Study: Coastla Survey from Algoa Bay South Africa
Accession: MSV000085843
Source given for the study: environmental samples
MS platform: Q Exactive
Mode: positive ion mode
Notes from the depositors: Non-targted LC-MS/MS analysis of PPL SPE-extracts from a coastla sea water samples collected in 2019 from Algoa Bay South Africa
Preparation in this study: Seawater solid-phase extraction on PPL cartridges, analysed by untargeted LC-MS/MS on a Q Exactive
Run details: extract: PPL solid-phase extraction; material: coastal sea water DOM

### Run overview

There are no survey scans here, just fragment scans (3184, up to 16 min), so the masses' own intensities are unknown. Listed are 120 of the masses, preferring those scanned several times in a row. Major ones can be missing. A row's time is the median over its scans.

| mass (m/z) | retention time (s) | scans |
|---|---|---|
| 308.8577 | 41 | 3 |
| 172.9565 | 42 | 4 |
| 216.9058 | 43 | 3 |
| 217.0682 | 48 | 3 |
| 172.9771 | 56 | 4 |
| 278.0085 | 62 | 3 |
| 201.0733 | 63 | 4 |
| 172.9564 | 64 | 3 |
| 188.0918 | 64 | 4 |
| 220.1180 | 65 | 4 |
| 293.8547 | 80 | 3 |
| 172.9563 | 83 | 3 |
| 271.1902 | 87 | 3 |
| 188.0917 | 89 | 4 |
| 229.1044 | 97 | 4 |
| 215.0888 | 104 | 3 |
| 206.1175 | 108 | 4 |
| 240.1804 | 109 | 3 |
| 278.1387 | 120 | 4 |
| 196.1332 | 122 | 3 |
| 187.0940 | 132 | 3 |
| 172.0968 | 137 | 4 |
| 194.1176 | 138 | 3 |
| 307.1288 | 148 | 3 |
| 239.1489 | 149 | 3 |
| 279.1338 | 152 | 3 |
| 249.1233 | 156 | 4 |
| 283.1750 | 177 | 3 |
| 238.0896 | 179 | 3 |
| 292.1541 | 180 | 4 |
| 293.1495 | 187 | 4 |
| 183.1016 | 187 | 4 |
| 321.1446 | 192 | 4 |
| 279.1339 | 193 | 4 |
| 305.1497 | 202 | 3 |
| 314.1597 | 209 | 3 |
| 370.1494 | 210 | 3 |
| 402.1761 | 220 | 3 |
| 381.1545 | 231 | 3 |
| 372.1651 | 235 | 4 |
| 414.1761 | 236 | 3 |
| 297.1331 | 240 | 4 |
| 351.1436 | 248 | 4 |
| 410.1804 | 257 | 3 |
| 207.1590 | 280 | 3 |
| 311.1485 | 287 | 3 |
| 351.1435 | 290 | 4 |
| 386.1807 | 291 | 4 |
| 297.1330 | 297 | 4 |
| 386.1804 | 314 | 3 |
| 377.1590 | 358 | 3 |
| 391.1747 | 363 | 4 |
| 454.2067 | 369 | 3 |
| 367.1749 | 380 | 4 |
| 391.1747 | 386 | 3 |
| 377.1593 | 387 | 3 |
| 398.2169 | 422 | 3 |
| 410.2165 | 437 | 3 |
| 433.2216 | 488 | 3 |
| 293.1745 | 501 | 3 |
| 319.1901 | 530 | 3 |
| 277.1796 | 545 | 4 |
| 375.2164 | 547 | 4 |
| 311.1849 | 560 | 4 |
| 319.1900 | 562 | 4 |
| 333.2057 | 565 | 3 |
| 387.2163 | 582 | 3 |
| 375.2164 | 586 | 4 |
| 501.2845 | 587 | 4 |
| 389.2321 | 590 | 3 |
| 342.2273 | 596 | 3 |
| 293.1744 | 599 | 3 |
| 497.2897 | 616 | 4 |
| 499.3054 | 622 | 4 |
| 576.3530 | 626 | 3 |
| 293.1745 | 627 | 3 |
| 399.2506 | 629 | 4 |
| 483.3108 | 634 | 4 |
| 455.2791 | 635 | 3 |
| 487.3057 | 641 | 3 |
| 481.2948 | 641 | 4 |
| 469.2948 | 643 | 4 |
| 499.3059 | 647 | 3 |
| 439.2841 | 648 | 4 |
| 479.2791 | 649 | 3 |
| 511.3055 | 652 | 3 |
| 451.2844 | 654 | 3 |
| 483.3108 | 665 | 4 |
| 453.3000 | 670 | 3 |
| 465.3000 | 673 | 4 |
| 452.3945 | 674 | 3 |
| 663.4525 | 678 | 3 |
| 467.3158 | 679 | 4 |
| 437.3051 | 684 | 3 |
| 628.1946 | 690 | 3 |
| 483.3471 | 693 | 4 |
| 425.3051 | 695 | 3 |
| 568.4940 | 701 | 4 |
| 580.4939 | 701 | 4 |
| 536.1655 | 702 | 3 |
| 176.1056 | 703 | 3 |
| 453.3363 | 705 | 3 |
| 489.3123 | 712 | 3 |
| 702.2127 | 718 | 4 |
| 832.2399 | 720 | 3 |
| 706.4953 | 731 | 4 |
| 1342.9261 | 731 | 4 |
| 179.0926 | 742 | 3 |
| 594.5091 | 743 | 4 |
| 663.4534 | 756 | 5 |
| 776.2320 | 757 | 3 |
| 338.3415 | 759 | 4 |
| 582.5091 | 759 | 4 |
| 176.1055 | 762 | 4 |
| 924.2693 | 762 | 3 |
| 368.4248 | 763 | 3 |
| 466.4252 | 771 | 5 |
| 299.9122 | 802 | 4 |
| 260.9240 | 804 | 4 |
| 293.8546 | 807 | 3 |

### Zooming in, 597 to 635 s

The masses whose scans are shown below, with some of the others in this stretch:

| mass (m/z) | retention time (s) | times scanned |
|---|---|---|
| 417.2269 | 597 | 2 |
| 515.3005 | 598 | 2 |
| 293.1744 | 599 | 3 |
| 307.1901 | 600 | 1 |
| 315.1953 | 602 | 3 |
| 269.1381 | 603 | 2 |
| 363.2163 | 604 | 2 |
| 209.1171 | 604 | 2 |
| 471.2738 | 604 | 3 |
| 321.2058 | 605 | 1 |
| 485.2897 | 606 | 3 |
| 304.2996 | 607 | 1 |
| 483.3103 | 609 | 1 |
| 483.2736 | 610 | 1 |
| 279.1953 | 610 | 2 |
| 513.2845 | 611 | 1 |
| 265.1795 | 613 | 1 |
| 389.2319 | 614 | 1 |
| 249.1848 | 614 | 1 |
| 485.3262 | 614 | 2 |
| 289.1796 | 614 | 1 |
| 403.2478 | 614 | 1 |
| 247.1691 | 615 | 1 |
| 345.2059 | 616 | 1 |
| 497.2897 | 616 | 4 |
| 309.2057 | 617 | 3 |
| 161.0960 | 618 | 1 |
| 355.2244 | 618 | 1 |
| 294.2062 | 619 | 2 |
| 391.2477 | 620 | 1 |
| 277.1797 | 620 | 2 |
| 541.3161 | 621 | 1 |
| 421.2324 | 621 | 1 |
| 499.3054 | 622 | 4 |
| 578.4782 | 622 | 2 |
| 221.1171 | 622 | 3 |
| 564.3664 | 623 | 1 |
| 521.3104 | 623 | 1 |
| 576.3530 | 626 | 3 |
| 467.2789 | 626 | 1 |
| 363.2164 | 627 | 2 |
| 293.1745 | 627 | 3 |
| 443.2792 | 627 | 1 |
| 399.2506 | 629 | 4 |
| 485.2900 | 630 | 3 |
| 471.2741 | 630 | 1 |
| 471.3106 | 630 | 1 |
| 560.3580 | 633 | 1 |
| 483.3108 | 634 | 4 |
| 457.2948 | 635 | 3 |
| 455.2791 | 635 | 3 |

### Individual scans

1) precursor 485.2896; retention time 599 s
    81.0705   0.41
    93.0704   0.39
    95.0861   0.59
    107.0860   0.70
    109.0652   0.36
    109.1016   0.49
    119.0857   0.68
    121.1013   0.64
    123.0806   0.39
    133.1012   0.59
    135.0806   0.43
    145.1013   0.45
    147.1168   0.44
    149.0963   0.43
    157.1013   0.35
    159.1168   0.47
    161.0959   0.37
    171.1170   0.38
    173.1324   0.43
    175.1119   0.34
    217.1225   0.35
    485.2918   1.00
The ion is C29H41O6+. Confidence 0.98.
Annotated peaks: 81.0705 = C6H9+ | 93.0704 = C7H9+ | 95.0861 = C7H11+ | 107.0860 = C8H11+ | 109.0652 = C7H9O+ | 109.1016 = C8H13+ | 119.0857 = C9H11+ | 147.1168 = C11H15+ | 171.1170 = C13H15+ | 173.1324 = C13H17+ | 217.1225 = C14H17O2+ | 485.2918 = precursor

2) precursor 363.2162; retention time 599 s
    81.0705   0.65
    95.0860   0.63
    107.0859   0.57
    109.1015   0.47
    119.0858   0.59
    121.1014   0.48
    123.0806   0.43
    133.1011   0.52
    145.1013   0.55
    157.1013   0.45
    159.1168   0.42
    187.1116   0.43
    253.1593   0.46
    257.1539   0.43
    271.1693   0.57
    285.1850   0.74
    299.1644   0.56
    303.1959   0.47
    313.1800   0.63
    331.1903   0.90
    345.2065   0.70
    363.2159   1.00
Likely formula C21H30O5 ([M+H]+, ion C21H31O5+). Confidence 0.72.
Annotated peaks: 81.0705 = C6H9+ | 95.0860 = C7H11+ | 107.0859 = C8H11+ | 109.1015 = C8H13+ | 119.0858 = C9H11+ | 253.1593 = C18H21O+ | 257.1539 = C17H21O2+ | 271.1693 = C18H23O2+ (loss of C3H8O3) | 285.1850 = C19H25O2+ (loss of C2H6O3) | 299.1644 = C19H23O3+ | 303.1959 = C19H27O3+ (loss of C2H4O2) | 313.1800 = C20H25O3+ | 331.1903 = C20H27O4+ (loss of CH4O) | 345.2065 = C21H29O4+ (loss of H2O) | 363.2159 = precursor

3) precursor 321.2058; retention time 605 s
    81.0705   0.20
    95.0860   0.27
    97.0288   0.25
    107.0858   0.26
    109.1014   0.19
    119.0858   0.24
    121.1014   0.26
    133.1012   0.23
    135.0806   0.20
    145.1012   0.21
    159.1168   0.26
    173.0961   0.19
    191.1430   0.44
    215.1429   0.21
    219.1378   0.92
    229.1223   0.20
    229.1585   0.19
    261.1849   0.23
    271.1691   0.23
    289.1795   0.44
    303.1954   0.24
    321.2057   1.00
The ion is C19H29O4+. Confidence 1.00.
Annotated peaks: 81.0705 = C6H9+ | 95.0860 = C7H11+ | 97.0288 = C5H5O2+ | 107.0858 = C8H11+ | 109.1014 = C8H13+ | 119.0858 = C9H11+ | 191.1430 = C13H19O+ | 215.1429 = C15H19O+ | 219.1378 = C14H19O2+ | 229.1585 = C16H21O+ (loss of C3H8O3) | 261.1849 = C17H25O2+ (loss of C2H4O2) | 271.1691 = C18H23O2+ | 289.1795 = C18H25O3+ (loss of CH4O) | 303.1954 = C19H27O3+ (loss of H2O) | 321.2057 = precursor

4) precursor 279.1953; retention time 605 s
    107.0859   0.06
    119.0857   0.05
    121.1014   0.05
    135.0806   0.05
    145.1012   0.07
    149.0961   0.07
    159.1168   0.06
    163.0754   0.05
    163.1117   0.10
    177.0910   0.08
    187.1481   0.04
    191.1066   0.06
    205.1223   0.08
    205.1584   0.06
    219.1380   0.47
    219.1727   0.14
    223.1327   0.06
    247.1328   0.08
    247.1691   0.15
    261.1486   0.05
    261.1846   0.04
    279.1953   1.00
The ion is C17H27O3+. Confidence 1.00.
Annotated peaks: 107.0859 = C8H11+ | 119.0857 = C9H11+ | 163.0754 = C10H11O2+ | 163.1117 = C11H15O+ | 177.0910 = C11H13O2+ | 187.1481 = C14H19+ (loss of C3H8O3) | 191.1066 = C12H15O2+ (loss of C5H12O) | 205.1223 = C13H17O2+ (loss of C4H10O) | 205.1584 = C14H21O+ (loss of C3H6O2) | 219.1380 = C14H19O2+ (loss of C3H8O) | 223.1327 = C13H19O3+ (loss of C4H8) | 247.1691 = C16H23O2+ (loss of CH4O) | 261.1846 = C17H25O2+ (loss of H2O) | 279.1953 = precursor

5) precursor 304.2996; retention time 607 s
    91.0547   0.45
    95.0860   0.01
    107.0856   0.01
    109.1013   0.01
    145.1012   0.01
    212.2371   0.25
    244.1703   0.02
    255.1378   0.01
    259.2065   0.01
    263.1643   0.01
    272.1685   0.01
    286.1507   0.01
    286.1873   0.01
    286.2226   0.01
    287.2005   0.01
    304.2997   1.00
Benzododecinium, CCCCCCCCCCCC[N+](C)(C)Cc1ccccc1 or a close isomer (C21H38N, [M]+). Confidence 0.97. Likely class: Benzene and substituted derivatives.
Annotated peaks: 91.0547 = C7H7+ | 212.2371 = C14H30N+ (loss of C7H8) | 304.2997 = precursor

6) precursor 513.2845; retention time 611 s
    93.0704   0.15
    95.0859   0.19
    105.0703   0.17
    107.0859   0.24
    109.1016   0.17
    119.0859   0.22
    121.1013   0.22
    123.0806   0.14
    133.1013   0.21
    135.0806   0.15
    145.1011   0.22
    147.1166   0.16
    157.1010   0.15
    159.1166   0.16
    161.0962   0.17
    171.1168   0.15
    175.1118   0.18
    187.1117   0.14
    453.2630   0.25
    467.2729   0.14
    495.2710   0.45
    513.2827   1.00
The ion is C30H41O7+. Confidence 0.97.
Annotated peaks: 93.0704 = C7H9+ | 95.0859 = C7H11+ | 105.0703 = C8H9+ | 107.0859 = C8H11+ | 109.1016 = C8H13+ | 119.0859 = C9H11+ | 147.1166 = C11H15+ | 171.1168 = C13H15+ | 453.2630 = C28H37O5+ (loss of C2H4O2) | 513.2827 = precursor

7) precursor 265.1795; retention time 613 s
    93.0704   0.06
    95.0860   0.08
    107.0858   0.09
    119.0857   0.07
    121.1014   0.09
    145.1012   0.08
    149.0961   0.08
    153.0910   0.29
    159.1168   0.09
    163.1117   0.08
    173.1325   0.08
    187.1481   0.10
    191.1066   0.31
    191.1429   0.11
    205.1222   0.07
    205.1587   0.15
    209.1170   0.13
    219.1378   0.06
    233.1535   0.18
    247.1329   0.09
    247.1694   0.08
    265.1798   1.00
Likely formula C16H24O3 ([M+H]+, ion C16H25O3+). Confidence 0.85.
Annotated peaks: 93.0704 = C7H9+ | 95.0860 = C7H11+ | 107.0858 = C8H11+ | 119.0857 = C9H11+ | 153.0910 = C9H13O2+ | 163.1117 = C11H15O+ | 173.1325 = C13H17+ (loss of C3H8O3) | 187.1481 = C14H19+ (loss of C2H6O3) | 191.1066 = C12H15O2+ (loss of C4H10O) | 191.1429 = C13H19O+ (loss of C3H6O2) | 205.1222 = C13H17O2+ (loss of C3H8O) | 205.1587 = C14H21O+ (loss of C2H4O2) | 209.1170 = C12H17O3+ (loss of C4H8) | 219.1378 = C14H19O2+ (loss of C2H6O) | 233.1535 = C15H21O2+ (loss of CH4O) | 247.1694 = C16H23O2+ (loss of H2O) | 265.1798 = precursor

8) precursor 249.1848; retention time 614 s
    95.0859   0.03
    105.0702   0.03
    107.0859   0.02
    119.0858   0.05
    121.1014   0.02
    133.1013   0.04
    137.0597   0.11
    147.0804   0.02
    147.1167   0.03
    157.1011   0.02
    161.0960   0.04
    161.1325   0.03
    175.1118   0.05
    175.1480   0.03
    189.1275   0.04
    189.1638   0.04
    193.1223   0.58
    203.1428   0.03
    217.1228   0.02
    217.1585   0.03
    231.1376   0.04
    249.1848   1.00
The ion is C16H25O2+. Confidence 0.99.
Annotated peaks: 95.0859 = C7H11+ | 105.0702 = C8H9+ | 119.0858 = C9H11+ | 137.0597 = C8H9O2+ | 147.1167 = C11H15+ | 161.1325 = C12H17+ (loss of C4H8O2) | 175.1480 = C13H19+ (loss of C3H6O2) | 189.1275 = C13H17O+ (loss of C3H8O) | 189.1638 = C14H21+ (loss of C2H4O2) | 193.1223 = C12H17O2+ (loss of C4H8) | 203.1428 = C14H19O+ (loss of C2H6O) | 217.1585 = C15H21O+ (loss of CH4O) | 249.1848 = precursor

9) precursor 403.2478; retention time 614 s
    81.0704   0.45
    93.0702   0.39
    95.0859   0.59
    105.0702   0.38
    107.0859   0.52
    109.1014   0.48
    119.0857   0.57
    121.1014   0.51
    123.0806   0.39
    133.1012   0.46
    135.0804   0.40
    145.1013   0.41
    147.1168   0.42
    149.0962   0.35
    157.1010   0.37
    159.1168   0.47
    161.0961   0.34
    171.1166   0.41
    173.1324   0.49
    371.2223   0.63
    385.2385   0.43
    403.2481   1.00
Likely formula C24H34O5 ([M+H]+, ion C24H35O5+). Confidence 0.74.
Annotated peaks: 81.0704 = C6H9+ | 93.0702 = C7H9+ | 95.0859 = C7H11+ | 105.0702 = C8H9+ | 107.0859 = C8H11+ | 109.1014 = C8H13+ | 119.0857 = C9H11+ | 147.1168 = C11H15+ | 171.1166 = C13H15+ | 173.1324 = C13H17+ | 371.2223 = C23H31O4+ (loss of CH4O) | 385.2385 = C24H33O4+ (loss of H2O) | 403.2481 = precursor

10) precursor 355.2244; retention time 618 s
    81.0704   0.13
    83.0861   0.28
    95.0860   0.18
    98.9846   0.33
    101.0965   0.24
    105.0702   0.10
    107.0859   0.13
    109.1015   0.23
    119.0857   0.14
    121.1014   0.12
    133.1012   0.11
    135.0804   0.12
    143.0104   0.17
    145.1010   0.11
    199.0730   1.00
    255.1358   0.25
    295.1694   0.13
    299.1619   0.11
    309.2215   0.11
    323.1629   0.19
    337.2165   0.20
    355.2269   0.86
Best ion formula, uncertain: C23H31O3+. Confidence 0.61.
Annotated peaks: 81.0704 = C6H9+ | 83.0861 = C6H11+ | 95.0860 = C7H11+ | 101.0965 = C6H13O+ | 105.0702 = C8H9+ | 107.0859 = C8H11+ | 109.1015 = C8H13+ | 119.0857 = C9H11+ | 295.1694 = C20H23O2+ (loss of C3H8O) | 309.2215 = C22H29O+ (loss of CH2O2) | 337.2165 = C23H29O2+ (loss of H2O) | 355.2269 = precursor

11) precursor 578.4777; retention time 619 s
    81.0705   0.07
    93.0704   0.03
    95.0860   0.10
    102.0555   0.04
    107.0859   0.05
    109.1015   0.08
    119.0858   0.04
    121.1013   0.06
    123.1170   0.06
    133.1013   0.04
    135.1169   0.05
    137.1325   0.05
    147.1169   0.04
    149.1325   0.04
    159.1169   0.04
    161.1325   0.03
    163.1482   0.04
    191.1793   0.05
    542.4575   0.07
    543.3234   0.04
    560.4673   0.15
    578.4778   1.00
Tentatively CC1(C)CCCC2(C)C1CCC1(C)C2CCC2C3(C)CCC(C(CO)CC(O)C(O)C(O)C(O)CN)C3CCC21C or a related isomer (C35H63NO5, [M+H]+). Confidence 0.51.
Possible structures for C35H63NO5 [M+H]+ (probability): CC1(C)CCCC2(C)C1CCC1(C)C2CCC2C3(C)CCC(C(CO)CC(O)C(O)C(O)C(O)CN)C3CCC21C (0.35) | 35-Amino-30,31,32,33,34-bacteriohopanepentol, CC(C(O)C(O)C(O)C(O)C(O)CN)C1CCC2(C)C1CCC1(C)C2CCC2C3(C)CCCC(C)(C)C3CCC21C (0.08) | other (0.57)
Annotated peaks: 81.0705 = C6H9+ | 93.0704 = C7H9+ | 95.0860 = C7H11+ | 102.0555 = C4H8NO2+ | 107.0859 = C8H11+ | 109.1015 = C8H13+ | 119.0858 = C9H11+ | 123.1170 = C9H15+ | 135.1169 = C10H15+ | 137.1325 = C10H17+ | 147.1169 = C11H15+ | 149.1325 = C11H17+ | 161.1325 = C12H17+ | 163.1482 = C12H19+ | 191.1793 = C14H23+ | 542.4575 = C35H60NO3+ (loss of 2 H2O) | 560.4673 = C35H62NO4+ (loss of H2O) | 578.4778 = precursor

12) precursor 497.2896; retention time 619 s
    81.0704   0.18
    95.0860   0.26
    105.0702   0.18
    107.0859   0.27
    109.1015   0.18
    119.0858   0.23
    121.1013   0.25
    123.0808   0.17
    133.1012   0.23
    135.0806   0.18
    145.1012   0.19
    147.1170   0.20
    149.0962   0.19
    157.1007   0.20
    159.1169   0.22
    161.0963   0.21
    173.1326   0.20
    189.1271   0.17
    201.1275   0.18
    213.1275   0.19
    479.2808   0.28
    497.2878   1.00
The ion is C30H41O6+. Confidence 1.00.
Annotated peaks: 81.0704 = C6H9+ | 95.0860 = C7H11+ | 105.0702 = C8H9+ | 107.0859 = C8H11+ | 109.1015 = C8H13+ | 119.0858 = C9H11+ | 147.1170 = C11H15+ | 173.1326 = C13H17+ | 189.1271 = C13H17O+ | 201.1275 = C14H17O+ | 213.1275 = C15H17O+ | 479.2808 = C30H39O5+ (loss of H2O) | 497.2878 = precursor

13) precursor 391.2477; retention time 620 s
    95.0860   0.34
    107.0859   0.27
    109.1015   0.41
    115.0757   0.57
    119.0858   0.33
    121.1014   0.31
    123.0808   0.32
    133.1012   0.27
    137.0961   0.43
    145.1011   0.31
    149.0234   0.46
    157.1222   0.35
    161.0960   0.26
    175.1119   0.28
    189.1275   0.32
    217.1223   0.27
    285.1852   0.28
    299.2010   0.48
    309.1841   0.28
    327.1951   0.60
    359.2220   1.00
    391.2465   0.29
The ion is C23H35O5+. Confidence 1.00.
Annotated peaks: 95.0860 = C7H11+ | 107.0859 = C8H11+ | 109.1015 = C8H13+ | 115.0757 = C6H11O2+ | 119.0858 = C9H11+ | 137.0961 = C9H13O+ | 149.0234 = C8H5O3+ | 157.1222 = C9H17O2+ | 189.1275 = C13H17O+ | 217.1223 = C14H17O2+ | 285.1852 = C19H25O2+ | 299.2010 = C20H27O2+ (loss of C3H8O3) | 327.1951 = C21H27O3+ | 359.2220 = C22H31O4+ (loss of CH4O) | 391.2465 = precursor

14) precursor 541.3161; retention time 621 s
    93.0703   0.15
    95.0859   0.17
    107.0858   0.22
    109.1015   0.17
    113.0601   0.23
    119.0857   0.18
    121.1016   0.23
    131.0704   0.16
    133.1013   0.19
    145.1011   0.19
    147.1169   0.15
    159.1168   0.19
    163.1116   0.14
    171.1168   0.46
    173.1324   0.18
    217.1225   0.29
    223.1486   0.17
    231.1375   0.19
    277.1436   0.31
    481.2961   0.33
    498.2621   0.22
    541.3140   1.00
Best ion formula, uncertain: C32H45O7+. Confidence 0.86.
Annotated peaks: 93.0703 = C7H9+ | 95.0859 = C7H11+ | 107.0858 = C8H11+ | 109.1015 = C8H13+ | 113.0601 = C6H9O2+ | 119.0857 = C9H11+ | 131.0704 = C6H11O3+ | 147.1169 = C11H15+ | 163.1116 = C11H15O+ | 171.1168 = C13H15+ | 173.1324 = C13H17+ | 217.1225 = C14H17O2+ | 223.1486 = C17H19+ | 231.1375 = C15H19O2+ | 277.1436 = C16H21O4+ | 481.2961 = C30H41O5+ (loss of C2H4O2) | 498.2621 = C29H38O7+• | 541.3140 = precursor

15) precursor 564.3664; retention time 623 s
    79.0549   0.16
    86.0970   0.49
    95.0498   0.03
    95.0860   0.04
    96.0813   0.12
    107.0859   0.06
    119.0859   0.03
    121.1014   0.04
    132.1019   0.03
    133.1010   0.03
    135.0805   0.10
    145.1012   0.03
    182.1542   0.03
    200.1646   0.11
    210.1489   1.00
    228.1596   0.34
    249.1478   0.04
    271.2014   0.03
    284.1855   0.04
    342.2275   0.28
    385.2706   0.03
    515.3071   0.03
Fragments with one fitting formula: 107.0859 C8H11+, 96.0813 C6H10N+, 86.0970 C5H12N+. Possible markers: 86.0970 (leucine or isoleucine immonium). Candidate ion formulas, none certain: C28H55NO8P+ 0.42. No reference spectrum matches.

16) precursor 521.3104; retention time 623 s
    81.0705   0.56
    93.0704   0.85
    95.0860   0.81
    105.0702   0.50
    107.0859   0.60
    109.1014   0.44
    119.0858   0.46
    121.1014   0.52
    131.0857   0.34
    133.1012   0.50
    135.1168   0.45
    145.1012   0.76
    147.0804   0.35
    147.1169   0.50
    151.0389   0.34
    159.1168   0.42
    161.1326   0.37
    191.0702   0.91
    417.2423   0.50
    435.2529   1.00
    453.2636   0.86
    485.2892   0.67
Likely formula C29H44O8 ([M+H]+, ion C29H45O8+). Confidence 0.71.
Annotated peaks: 81.0705 = C6H9+ | 93.0704 = C7H9+ | 95.0860 = C7H11+ | 105.0702 = C8H9+ | 107.0859 = C8H11+ | 109.1014 = C8H13+ | 119.0858 = C9H11+ | 131.0857 = C10H11+ | 135.1168 = C10H15+ | 147.0804 = C10H11O+ | 147.1169 = C11H15+ | 151.0389 = C8H7O3+ | 161.1326 = C12H17+ | 191.0702 = C11H11O3+ | 417.2423 = C28H33O3+ | 435.2529 = C28H35O4+ | 453.2636 = C28H37O5+ | 485.2892 = C29H41O6+ (loss of 2 H2O)

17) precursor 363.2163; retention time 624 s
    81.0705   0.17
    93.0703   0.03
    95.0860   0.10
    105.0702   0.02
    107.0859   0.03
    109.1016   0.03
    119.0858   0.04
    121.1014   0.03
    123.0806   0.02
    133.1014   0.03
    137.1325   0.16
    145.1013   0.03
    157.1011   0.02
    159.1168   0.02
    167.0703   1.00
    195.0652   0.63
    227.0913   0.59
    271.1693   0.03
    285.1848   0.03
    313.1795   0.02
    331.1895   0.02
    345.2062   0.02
Likely formula C21H30O5 ([M+H]+, ion C21H31O5+). Confidence 0.95.
Annotated peaks: 81.0705 = C6H9+ | 95.0860 = C7H11+ | 137.1325 = C10H17+ | 167.0703 = C9H11O3+ | 195.0652 = C10H11O4+ | 227.0913 = C11H15O5+

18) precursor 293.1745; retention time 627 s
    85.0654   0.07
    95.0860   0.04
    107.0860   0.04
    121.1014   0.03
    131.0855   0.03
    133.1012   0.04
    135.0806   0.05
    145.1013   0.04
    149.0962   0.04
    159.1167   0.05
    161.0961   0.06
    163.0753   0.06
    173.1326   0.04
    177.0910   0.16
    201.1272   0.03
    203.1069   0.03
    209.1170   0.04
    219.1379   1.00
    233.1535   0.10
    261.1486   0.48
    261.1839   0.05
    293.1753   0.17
The ion is C17H25O4+. Confidence 1.00.
Annotated peaks: 85.0654 = C5H9O+ | 163.0753 = C10H11O2+ | 177.0910 = C11H13O2+ | 219.1379 = C14H19O2+ (loss of C3H6O2) | 233.1535 = C15H21O2+ (loss of C2H4O2) | 261.1486 = C16H21O3+ (loss of CH4O) | 293.1753 = precursor

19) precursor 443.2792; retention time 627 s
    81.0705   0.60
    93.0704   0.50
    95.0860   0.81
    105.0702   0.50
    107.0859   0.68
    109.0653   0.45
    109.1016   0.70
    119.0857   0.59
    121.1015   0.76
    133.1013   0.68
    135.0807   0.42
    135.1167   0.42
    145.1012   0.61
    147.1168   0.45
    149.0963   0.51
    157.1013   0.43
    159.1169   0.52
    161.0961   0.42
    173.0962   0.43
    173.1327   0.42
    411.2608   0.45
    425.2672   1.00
Best ion formula, uncertain: C27H39O5+. Confidence 0.89.
Annotated peaks: 81.0705 = C6H9+ | 93.0704 = C7H9+ | 95.0860 = C7H11+ | 105.0702 = C8H9+ | 107.0859 = C8H11+ | 109.0653 = C7H9O+ | 109.1016 = C8H13+ | 119.0857 = C9H11+ | 135.1167 = C10H15+ | 147.1168 = C11H15+ | 173.1327 = C13H17+

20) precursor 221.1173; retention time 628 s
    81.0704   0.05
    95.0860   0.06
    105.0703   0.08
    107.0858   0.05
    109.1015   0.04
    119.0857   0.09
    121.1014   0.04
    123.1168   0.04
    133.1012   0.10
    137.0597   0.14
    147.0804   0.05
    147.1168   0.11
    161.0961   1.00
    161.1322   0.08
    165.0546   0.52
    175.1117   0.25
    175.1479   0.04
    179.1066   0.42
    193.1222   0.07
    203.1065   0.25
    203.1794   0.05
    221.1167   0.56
The ion is C13H17O3+. Confidence 1.00.
Annotated peaks: 81.0704 = C6H9+ | 95.0860 = C7H11+ | 105.0703 = C8H9+ | 107.0858 = C8H11+ | 109.1015 = C8H13+ | 119.0857 = C9H11+ | 137.0597 = C8H9O2+ (loss of C5H8O) | 147.0804 = C10H11O+ (loss of C3H6O2) | 147.1168 = C11H15+ (loss of C2H2O3) | 165.0546 = C9H9O3+ (loss of C4H8) | 179.1066 = C11H15O2+ (loss of C2H2O) | 193.1222 = C12H17O2+ (loss of CO) | 203.1065 = C13H15O2+ (loss of H2O) | 221.1167 = precursor

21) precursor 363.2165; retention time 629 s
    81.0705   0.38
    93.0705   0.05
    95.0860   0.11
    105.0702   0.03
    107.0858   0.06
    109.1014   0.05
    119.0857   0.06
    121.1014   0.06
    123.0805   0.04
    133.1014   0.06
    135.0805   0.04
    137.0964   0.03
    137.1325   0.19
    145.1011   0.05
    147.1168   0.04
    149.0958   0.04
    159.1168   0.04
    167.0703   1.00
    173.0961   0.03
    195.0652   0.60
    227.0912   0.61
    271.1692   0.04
Likely formula C21H30O5 ([M+H]+, ion C21H31O5+). Confidence 0.95.
Annotated peaks: 81.0705 = C6H9+ | 93.0705 = C7H9+ | 95.0860 = C7H11+ | 107.0858 = C8H11+ | 109.1014 = C8H13+ | 119.0857 = C9H11+ | 137.1325 = C10H17+ | 167.0703 = C9H11O3+ | 195.0652 = C10H11O4+ | 227.0912 = C11H15O5+ | 271.1692 = C18H23O2+ (loss of C3H8O3)

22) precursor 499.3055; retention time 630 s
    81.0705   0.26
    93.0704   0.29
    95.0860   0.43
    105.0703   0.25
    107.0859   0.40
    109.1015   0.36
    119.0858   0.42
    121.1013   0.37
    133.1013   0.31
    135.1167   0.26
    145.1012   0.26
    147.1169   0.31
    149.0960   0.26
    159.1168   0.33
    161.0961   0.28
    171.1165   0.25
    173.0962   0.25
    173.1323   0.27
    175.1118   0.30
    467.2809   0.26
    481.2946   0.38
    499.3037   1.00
The ion is C30H43O6+. Confidence 1.00.
Annotated peaks: 81.0705 = C6H9+ | 93.0704 = C7H9+ | 95.0860 = C7H11+ | 105.0703 = C8H9+ | 107.0859 = C8H11+ | 109.1015 = C8H13+ | 119.0858 = C9H11+ | 135.1167 = C10H15+ | 147.1169 = C11H15+ | 171.1165 = C13H15+ | 173.1323 = C13H17+ | 467.2809 = C29H39O5+ (loss of CH4O) | 481.2946 = C30H41O5+ (loss of H2O) | 499.3037 = precursor

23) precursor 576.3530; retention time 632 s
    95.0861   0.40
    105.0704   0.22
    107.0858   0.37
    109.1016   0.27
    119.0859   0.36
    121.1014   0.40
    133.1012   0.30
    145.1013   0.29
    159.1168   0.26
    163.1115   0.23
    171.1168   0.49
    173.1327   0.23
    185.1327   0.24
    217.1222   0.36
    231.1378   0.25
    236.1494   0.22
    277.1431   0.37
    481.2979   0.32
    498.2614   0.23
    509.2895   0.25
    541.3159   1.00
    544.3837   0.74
The ion is C32H50NO8+. Confidence 0.99.
Annotated peaks: 95.0861 = C7H11+ | 105.0704 = C8H9+ | 107.0858 = C8H11+ | 109.1016 = C8H13+ | 119.0859 = C9H11+ | 163.1115 = C11H15O+ | 171.1168 = C13H15+ | 173.1327 = C13H17+ | 185.1327 = C14H17+ | 217.1222 = C14H17O2+ | 231.1378 = C15H19O2+ | 236.1494 = C10H22NO5+ | 277.1431 = C16H21O4+ | 498.2614 = C29H38O7+• | 509.2895 = C31H41O6+ | 541.3159 = C32H45O7+ (loss of H2O + NH3)

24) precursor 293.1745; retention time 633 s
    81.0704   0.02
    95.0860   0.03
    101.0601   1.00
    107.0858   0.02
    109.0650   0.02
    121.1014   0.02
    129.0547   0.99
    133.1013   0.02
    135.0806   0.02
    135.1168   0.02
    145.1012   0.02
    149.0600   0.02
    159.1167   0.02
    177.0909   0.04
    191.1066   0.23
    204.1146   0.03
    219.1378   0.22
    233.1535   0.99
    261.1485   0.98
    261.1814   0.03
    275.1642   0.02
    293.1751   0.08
Likely formula C17H24O4 ([M+H]+, ion C17H25O4+). Confidence 0.99.
Possible structures for C17H24O4 [M+H]+ (probability): COC(=O)CCCC(=O)c1cc(C(C)C)c(OC)cc1C (0.11) | methyl 5-(4-ethoxy-2,3,6-trimethylphenyl)-5-oxopentanoate, CCOc1cc(C)c(C(=O)CCCC(=O)OC)c(C)c1C (0.06) | other (0.83)
Annotated peaks: 101.0601 = C5H9O2+ | 129.0547 = C6H9O3+ | 191.1066 = C12H15O2+ | 219.1378 = C14H19O2+ (loss of C3H6O2) | 233.1535 = C15H21O2+ (loss of C2H4O2) | 261.1485 = C16H21O3+ (loss of CH4O) | 293.1751 = precursor

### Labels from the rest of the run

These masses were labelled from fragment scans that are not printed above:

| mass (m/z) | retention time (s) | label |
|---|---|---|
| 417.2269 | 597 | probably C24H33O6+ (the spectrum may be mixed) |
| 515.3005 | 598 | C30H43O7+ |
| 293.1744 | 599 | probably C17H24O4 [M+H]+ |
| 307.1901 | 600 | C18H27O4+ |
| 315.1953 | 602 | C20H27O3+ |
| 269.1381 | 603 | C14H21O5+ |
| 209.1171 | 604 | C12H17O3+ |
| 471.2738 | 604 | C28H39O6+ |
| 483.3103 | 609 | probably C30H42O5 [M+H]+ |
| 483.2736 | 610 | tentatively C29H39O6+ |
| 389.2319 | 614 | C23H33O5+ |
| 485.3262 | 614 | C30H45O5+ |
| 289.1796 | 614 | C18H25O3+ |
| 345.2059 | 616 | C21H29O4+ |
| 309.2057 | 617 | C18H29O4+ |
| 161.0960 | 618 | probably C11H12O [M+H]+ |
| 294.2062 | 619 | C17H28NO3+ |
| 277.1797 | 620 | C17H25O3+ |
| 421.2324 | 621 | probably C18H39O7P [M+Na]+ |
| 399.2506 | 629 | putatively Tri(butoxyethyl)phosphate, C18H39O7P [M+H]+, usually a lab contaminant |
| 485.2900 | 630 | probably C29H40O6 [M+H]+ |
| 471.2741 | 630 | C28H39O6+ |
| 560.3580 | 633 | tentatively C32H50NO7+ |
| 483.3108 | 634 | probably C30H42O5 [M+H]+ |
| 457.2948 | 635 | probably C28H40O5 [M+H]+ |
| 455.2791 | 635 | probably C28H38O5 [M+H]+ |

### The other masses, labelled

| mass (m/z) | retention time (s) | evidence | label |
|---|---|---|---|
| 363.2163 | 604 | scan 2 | probably C21H30O5 [M+H]+ |
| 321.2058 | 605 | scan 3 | C19H29O4+ |
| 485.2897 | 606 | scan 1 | C29H41O6+ |
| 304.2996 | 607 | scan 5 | Benzododecinium or an isomer, C21H38N [M]+, usually a lab contaminant |
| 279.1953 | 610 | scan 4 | C17H27O3+ |
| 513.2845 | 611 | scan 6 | C30H41O7+ |
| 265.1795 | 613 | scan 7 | probably C16H24O3 [M+H]+ |
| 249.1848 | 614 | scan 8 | C16H25O2+ |
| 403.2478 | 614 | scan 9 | probably C24H34O5 [M+H]+ |
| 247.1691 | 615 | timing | probably [M+H-H2O]+ of the molecule that gives 265.1795 (C16H24O3) |
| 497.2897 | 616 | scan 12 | C30H41O6+ |
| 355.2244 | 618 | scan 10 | tentatively C23H31O3+ |
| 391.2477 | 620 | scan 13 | C23H35O5+ |
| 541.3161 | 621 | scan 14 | tentatively C32H45O7+ |
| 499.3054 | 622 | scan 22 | C30H43O6+ |
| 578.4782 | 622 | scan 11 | tentatively CC1(C)CCCC2(C)C1CCC1(C)C2CCC2C3(C)CCC(C(CO)CC(O)C(O)C(O)C(O)CN)C3CCC21C or an isomer, C35H63NO5 [M+H]+ |
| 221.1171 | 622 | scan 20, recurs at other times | C13H17O3+ (perhaps background, or a peak's tail) |
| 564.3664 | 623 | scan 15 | unknown |
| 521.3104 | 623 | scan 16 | probably C29H44O8 [M+H]+ |
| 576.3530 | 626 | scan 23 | C32H50NO8+ |
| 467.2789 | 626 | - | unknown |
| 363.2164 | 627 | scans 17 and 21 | probably C21H30O5 [M+H]+ |
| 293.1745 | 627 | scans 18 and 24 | probably C17H24O4 [M+H]+ |
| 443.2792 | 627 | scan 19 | tentatively C27H39O5+ |
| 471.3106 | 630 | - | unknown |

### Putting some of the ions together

- At 613 s, 2 masses probably come from one molecule, C16H24O3: 265.1795 [M+H]+ and 247.1691 [M+H-H2O]+.